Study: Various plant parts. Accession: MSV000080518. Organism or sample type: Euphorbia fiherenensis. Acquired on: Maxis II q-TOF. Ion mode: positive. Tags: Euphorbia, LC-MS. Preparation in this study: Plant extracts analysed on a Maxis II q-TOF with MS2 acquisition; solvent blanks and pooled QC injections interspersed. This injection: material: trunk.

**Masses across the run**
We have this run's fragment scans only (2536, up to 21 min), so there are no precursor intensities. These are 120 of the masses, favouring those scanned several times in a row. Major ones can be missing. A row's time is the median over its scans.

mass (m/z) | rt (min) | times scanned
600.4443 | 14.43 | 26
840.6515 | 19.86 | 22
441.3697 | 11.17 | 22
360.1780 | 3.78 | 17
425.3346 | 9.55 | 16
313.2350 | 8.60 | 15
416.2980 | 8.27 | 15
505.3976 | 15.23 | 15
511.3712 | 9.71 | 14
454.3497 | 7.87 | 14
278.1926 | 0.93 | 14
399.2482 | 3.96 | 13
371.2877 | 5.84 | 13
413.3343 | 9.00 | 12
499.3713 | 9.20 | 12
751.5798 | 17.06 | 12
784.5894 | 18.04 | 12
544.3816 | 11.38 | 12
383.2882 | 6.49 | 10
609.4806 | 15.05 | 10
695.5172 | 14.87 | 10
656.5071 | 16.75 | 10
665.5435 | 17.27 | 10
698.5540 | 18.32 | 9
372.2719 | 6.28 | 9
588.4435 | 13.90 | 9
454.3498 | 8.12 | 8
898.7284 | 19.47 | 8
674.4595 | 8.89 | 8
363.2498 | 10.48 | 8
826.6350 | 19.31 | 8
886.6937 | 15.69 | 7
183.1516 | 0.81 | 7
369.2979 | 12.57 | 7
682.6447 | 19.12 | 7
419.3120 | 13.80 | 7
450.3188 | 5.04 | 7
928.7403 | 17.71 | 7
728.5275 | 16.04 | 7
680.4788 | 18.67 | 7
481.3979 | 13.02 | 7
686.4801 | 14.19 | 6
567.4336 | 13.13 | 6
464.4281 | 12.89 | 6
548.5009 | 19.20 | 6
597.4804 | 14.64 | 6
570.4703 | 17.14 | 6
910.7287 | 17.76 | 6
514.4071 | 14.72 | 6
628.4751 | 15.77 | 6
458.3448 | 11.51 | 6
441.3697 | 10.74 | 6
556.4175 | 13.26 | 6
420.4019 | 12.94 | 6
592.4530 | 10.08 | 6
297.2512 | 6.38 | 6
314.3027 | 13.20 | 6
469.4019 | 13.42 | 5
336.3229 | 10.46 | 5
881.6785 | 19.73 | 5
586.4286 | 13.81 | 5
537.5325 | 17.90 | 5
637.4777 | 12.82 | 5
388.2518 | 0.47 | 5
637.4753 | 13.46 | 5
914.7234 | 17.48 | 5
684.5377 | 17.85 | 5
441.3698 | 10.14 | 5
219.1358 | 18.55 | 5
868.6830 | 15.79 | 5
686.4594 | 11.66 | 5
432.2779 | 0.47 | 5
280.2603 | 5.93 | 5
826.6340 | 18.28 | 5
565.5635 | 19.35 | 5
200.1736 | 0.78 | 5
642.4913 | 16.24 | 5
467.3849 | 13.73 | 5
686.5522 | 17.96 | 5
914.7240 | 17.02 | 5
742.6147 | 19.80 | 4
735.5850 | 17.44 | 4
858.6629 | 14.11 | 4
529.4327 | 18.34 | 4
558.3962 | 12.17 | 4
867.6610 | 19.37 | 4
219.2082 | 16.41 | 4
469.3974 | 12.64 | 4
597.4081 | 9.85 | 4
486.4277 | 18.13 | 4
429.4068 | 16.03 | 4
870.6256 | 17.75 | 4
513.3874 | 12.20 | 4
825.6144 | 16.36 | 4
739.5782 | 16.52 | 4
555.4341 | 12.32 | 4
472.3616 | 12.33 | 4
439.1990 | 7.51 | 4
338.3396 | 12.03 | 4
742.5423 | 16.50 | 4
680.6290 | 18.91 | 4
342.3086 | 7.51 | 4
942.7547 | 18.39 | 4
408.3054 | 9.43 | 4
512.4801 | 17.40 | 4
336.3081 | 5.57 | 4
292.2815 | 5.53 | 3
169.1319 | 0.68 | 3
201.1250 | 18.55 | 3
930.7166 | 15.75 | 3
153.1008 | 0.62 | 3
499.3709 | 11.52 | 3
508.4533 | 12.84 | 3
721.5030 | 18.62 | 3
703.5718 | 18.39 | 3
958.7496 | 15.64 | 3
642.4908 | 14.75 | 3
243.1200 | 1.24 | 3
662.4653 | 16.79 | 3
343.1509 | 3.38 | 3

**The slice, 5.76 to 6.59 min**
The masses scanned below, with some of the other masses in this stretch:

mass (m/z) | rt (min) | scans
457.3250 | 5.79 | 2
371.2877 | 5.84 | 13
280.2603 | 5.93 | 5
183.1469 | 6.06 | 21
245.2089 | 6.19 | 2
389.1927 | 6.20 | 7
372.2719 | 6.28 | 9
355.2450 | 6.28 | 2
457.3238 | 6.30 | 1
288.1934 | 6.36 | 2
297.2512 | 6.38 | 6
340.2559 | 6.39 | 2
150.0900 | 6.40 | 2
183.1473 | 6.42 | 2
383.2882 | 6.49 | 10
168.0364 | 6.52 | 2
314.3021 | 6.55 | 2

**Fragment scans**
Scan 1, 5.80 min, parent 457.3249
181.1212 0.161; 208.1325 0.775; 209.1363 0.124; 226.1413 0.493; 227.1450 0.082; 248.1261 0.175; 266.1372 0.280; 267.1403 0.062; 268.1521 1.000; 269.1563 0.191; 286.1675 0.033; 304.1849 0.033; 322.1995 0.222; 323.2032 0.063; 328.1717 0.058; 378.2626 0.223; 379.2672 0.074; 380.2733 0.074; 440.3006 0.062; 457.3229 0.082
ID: Likely formula C24H41NO6 ([M+NH4]+, ion C24H45N2O6+).
Fragment ions: 181.1212 C11H17O2+; 208.1325 C12H18NO2+; 226.1413 C12H20NO3+; 248.1261 C14H18NO3+; 268.1521 C14H22NO4+ loss of C10H23NO2; 328.1717 C16H26NO6+ loss of C8H19N; 378.2626 C22H36NO4+; 440.3006 C24H42NO6+ loss of NH3; 457.3229 C24H45N2O6+ precursor

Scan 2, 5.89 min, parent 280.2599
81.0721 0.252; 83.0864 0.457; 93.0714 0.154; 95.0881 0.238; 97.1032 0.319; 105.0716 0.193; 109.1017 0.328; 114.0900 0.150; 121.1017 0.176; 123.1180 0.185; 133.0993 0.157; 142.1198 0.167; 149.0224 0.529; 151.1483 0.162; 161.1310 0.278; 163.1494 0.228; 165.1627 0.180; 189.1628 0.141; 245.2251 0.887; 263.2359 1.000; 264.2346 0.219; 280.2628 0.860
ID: A weak lead: FA 18:2 amide, C18H33NO, [M+H]+. A better scan would help confirm this.
Fragment ions: 83.0864 C6H11+ loss of C12H23NO; 93.0714 C7H9+ loss of C11H25NO; 109.1017 C8H13+ loss of C10H21NO; 114.0900 C6H12NO+ loss of C12H22; 121.1017 C9H13+ loss of C9H21NO; 123.1180 C9H15+ loss of C9H19NO; 133.0993 C10H13+; 151.1483 C11H19+ loss of C7H15NO; 163.1494 C12H19+ loss of C6H15NO; 165.1627 C12H21+ loss of C6H13NO; 245.2251 C18H29+ loss of H2O + NH3; 263.2359 C18H31O+ loss of NH3; 264.2346 C17H30NO+ loss of CH4; 280.2628 C18H34NO+ precursor

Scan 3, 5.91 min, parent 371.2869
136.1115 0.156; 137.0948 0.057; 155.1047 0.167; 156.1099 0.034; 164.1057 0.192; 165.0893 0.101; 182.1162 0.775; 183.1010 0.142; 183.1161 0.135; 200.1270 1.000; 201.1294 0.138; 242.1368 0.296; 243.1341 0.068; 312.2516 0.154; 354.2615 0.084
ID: Composition C20H39N2O4+; not identified further.
Fragment ions: 136.1115 C9H14N+; 137.0948 C9H13O+; 155.1047 C9H15O2+; 164.1057 C10H14NO+; 165.0893 C10H13O2+; 182.1162 C10H16NO2+ loss of C10H23NO2; 183.1010 C10H15O3+ loss of C10H24N2O; 183.1161 C14H15+; 200.1270 C10H18NO3+ loss of C10H21NO; 242.1368 C12H20NO4+ loss of C8H19N; 243.1341 C11H19N2O4+ loss of C9H20; 312.2516 C18H34NO3+ loss of C2H5NO; 354.2615 C20H36NO4+ loss of NH3

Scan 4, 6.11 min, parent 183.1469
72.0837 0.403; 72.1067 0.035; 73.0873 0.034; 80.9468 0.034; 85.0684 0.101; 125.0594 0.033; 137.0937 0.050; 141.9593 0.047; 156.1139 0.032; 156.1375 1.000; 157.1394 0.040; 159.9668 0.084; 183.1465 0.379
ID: Likely formula C10H18N2O ([M+H]+, ion C10H19N2O+). A better scan would help confirm this.
Fragment ions: 156.1375 C9H18NO+ loss of HCN
Possible structures (probability): N-(1-cyano-2-methylpropyl)-3-methylbutanamide, CC(C)CC(=O)NC(C#N)C(C)C as [M+H]+ 0.07; Valrocemide, CCCC(CCC)C(=O)NCC(N)=O as [M+H-H2O]+ 0.04; N-(1-cyano-2-methylpropyl)-2,2-dimethylpropanamide, CC(C)C(C#N)NC(=O)C(C)(C)C as [M+H]+ 0.03; other 0.86

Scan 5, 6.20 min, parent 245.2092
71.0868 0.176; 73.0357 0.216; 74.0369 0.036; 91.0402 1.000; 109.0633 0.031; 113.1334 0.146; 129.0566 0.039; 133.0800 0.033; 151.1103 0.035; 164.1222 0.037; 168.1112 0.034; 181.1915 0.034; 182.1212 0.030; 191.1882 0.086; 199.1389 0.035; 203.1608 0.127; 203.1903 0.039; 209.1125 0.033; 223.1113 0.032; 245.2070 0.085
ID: Mass differences fit C3H6 to 203.1608. Low-mass fragments fit 113.1334 C8H17+. Formula candidates: C14H29O3+ 0.24. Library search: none.

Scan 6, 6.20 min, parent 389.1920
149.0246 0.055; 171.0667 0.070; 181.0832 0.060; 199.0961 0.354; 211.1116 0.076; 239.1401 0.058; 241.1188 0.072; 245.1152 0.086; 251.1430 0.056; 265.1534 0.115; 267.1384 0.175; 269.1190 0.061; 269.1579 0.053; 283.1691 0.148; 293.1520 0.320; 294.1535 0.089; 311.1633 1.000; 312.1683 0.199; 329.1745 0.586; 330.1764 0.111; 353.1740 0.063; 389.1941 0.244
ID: Likely formula C22H28O6 ([M+H]+, ion C22H29O6+). Likely class: Prenol lipids.
Fragment ions: 149.0246 C8H5O3+; 171.0667 C8H11O4+; 199.0961 C10H15O4+ loss of C12H14O2; 211.1116 C15H15O+ loss of C7H14O5; 239.1401 C17H19O+ loss of C5H10O5; 245.1152 C15H17O3+ loss of C7H12O3; 251.1430 C18H19O+ loss of C4H10O5; 267.1384 C18H19O2+ loss of C4H10O4; 269.1190 C17H17O3+ loss of C5H12O3; 283.1691 C19H23O2+ loss of C3H6O4; 293.1520 C20H21O2+; 311.1633 C20H23O3+ loss of C2H6O3; 329.1745 C20H25O4+ loss of C2H4O2; 353.1740 C22H25O4+ loss of 2 H2O; 389.1941 C22H29O6+ precursor

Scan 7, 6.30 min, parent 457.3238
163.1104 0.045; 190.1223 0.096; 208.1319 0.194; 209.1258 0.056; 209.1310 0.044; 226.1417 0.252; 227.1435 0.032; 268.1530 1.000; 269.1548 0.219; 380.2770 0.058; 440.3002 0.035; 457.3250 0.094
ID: Likely formula C24H41NO6 ([M+NH4]+, ion C24H45N2O6+).
Fragment ions: 163.1104 C11H15O+; 190.1223 C12H16NO+; 208.1319 C12H18NO2+; 209.1310 C16H17+; 226.1417 C12H20NO3+; 268.1530 C14H22NO4+ loss of C10H23NO2; 380.2770 C22H38NO4+ loss of C2H7NO2; 457.3250 C24H45N2O6+ precursor

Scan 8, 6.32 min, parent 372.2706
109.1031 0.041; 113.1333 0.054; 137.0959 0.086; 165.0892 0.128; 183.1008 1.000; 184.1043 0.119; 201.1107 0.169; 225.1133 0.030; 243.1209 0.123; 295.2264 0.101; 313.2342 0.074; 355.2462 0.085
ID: Low-mass fragments fit 113.1333 C8H17+. Formula candidates: C20H38NO5+ 0.38. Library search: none.

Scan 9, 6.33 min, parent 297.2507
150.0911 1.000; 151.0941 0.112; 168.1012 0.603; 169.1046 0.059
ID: Likely formula C17H29NO2 ([M+NH4]+, ion C17H33N2O2+).
Fragment ions: 150.0911 C9H12NO+; 168.1012 C9H14NO2+ loss of C8H19N

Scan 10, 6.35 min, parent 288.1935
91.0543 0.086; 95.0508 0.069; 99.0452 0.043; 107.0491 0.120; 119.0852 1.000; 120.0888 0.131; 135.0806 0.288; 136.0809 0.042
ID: Best ion formula, uncertain: C18H26NO2+.
Fragment ions: 91.0543 C7H7+ loss of C11H19NO2; 95.0508 C6H7O+ loss of C12H19NO; 99.0452 C5H7O2+ loss of C13H19N; 107.0491 C7H7O+ loss of C11H19NO; 119.0852 C9H11+ loss of C9H15NO2; 135.0806 C9H11O+ loss of C9H15NO
Possible structures for C18H22O2 [M+NH4]+ (probability): Dicumyl peroxide, CC(C)(OOC(C)(C)c1ccccc1)c1ccccc1 0.14; other 0.86

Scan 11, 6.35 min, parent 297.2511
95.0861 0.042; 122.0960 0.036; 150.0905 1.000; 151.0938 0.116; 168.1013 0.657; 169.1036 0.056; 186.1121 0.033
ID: Likely formula C17H29NO2 ([M+NH4]+, ion C17H33N2O2+).
Fragment ions: 95.0861 C7H11+; 150.0905 C9H12NO+; 168.1013 C9H14NO2+ loss of C8H19N

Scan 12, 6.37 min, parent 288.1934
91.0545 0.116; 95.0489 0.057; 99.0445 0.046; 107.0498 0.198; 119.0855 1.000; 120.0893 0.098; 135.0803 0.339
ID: Best ion formula, uncertain: C18H26NO2+.
Fragment ions: 91.0545 C7H7+ loss of C11H19NO2; 95.0489 C6H7O+ loss of C12H19NO; 99.0445 C5H7O2+ loss of C13H19N; 107.0498 C7H7O+ loss of C11H19NO; 119.0855 C9H11+ loss of C9H15NO2; 135.0803 C9H11O+ loss of C9H15NO
Possible structures for C18H22O2 [M+NH4]+ (probability): Dicumyl peroxide, CC(C)(OOC(C)(C)c1ccccc1)c1ccccc1 0.14; other 0.86

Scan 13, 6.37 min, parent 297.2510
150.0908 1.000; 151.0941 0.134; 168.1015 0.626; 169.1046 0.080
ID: Likely formula C17H29NO2 ([M+NH4]+, ion C17H33N2O2+).
Fragment ions: 150.0908 C9H12NO+; 168.1015 C9H14NO2+ loss of C8H19N

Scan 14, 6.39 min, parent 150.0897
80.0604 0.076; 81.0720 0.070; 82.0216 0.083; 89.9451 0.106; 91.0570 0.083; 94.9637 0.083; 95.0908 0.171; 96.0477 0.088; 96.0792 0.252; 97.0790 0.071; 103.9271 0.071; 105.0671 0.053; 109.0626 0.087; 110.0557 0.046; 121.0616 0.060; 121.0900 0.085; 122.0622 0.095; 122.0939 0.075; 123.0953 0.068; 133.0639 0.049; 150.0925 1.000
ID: Best ion formula, uncertain: C9H12NO+. Another ion of the same compound would help confirm this.

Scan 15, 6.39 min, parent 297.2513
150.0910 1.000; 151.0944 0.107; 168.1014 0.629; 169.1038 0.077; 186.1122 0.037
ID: Likely formula C17H29NO2 ([M+NH4]+, ion C17H33N2O2+).
Fragment ions: 150.0910 C9H12NO+; 168.1014 C9H14NO2+ loss of C8H19N

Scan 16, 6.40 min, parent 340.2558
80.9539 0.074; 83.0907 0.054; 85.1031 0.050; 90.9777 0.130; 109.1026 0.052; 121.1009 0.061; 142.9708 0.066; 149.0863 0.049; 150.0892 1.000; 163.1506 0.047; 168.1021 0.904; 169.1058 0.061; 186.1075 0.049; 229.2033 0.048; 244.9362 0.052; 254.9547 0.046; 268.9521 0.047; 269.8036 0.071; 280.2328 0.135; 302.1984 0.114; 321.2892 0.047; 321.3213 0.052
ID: Mass differences fit C2H4O2 to 280.2328. Low-mass fragments fit 109.1026 C8H13+. No confident formula. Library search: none.

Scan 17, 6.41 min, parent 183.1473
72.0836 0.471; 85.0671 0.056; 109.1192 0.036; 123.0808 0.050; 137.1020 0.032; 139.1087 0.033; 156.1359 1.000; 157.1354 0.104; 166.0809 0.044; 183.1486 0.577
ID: Best ion formula, uncertain: C10H19N2O+. A better scan would help confirm this. Some main peaks are unassigned, so the spectrum may be mixed.

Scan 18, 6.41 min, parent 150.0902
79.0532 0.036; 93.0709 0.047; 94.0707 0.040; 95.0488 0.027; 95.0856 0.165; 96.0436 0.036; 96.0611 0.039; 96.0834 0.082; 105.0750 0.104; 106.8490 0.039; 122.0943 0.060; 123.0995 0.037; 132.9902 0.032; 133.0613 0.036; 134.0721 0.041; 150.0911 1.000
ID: Best ion formula, uncertain: C9H12NO+. Another ion of the same compound would help confirm this.
Fragment ions: 79.0532 C6H7+ loss of C3H5NO; 93.0709 C7H9+ loss of C2H3NO; 95.0488 C6H7O+ loss of C3H5N; 95.0856 C7H11+ loss of C2HNO; 96.0436 C5H6NO+ loss of C4H6; 122.0943 C8H12N+ loss of CO; 150.0911 C9H12NO+ precursor

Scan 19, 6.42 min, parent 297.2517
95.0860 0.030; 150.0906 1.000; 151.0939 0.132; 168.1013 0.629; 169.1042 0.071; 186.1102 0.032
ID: Likely formula C17H29NO2 ([M+NH4]+, ion C17H33N2O2+).
Fragment ions: 150.0906 C9H12NO+; 168.1013 C9H14NO2+ loss of C8H19N

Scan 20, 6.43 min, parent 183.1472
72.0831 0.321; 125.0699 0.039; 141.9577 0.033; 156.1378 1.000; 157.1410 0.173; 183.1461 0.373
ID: Best ion formula, uncertain: C10H19N2O+. A better scan would help confirm this.
Fragment ions: 156.1378 C9H18NO+ loss of HCN

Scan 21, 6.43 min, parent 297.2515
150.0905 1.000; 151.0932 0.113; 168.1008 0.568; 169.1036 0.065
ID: Likely formula C17H29NO2 ([M+NH4]+, ion C17H33N2O2+).
Fragment ions: 150.0905 C9H12NO+; 168.1008 C9H14NO2+ loss of C8H19N

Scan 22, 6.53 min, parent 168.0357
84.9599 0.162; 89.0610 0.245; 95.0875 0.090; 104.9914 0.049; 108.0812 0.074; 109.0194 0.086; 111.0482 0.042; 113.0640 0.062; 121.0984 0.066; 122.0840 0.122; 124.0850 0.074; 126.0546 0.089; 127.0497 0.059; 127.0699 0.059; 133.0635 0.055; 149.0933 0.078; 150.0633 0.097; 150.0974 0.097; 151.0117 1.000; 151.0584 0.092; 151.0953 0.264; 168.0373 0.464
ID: Low-mass fragments fit 89.0610 C4H9O2+. Commonly read as 89.0610 (polyethylene glycol unit), though other structures fit. No confident formula. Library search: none.

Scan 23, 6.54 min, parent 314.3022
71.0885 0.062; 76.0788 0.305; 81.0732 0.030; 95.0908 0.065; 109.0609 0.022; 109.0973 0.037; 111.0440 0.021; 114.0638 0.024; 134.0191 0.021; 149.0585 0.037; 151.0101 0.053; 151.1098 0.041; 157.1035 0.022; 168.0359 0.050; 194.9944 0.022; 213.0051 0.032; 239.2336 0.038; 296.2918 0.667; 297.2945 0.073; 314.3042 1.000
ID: Best ion formula, uncertain: C19H40NO2+.
Fragment ions: 151.1098 C10H15O+; 239.2336 C16H31O+ loss of C3H9NO; 296.2918 C19H38NO+ loss of H2O; 314.3042 C19H40NO2+ precursor
Possible structures for C19H39NO2 [M+H]+ (probability): R-Palmitoyl-(2-methyl) Ethanolamide, CCCCCCCCCCCCCCCC(=O)NCC(C)O 0.20; other 0.80

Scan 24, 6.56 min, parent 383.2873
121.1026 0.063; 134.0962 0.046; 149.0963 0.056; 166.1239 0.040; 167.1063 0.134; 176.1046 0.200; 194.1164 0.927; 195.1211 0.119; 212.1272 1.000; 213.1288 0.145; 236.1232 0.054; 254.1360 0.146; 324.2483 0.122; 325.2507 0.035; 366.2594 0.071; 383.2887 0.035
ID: Likely formula C21H35NO4 ([M+NH4]+, ion C21H39N2O4+).
Fragment ions: 121.1026 C9H13+; 134.0962 C9H12N+; 149.0963 C10H13O+; 166.1239 C10H16NO+; 167.1063 C10H15O2+; 194.1164 C11H16NO2+ loss of C10H23NO2; 212.1272 C11H18NO3+ loss of C10H21NO; 254.1360 C13H20NO4+ loss of C8H19N; 366.2594 C21H36NO4+ loss of NH3; 383.2887 C21H39N2O4+ precursor

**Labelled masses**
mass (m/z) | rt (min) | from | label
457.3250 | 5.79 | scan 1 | probably C24H41NO6 [M+NH4]+
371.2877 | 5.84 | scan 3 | C20H39N2O4+
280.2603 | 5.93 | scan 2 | tentatively FA 18:2 amide, C18H33NO [M+H]+
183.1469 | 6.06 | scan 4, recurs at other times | probably C10H18N2O [M+H]+ (perhaps background, or a peak's tail)
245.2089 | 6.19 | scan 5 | not assigned
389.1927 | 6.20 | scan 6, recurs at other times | probably C22H28O6 [M+H]+ (perhaps background, or a peak's tail)
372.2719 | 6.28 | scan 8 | not assigned
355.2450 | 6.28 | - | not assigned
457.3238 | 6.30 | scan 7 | probably C24H41NO6 [M+NH4]+
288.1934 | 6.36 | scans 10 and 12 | tentatively C18H26NO2+
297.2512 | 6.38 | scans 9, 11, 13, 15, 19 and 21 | probably C17H29NO2 [M+NH4]+
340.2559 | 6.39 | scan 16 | not assigned
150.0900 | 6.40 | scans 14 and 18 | tentatively C9H12NO+
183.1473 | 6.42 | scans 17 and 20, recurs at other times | tentatively C10H19N2O+ (the spectrum may be mixed) (perhaps background, or a peak's tail)
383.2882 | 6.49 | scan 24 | probably C21H35NO4 [M+NH4]+
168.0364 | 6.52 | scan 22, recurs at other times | not assigned (perhaps background, or a peak's tail)
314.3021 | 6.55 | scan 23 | tentatively C19H40NO2+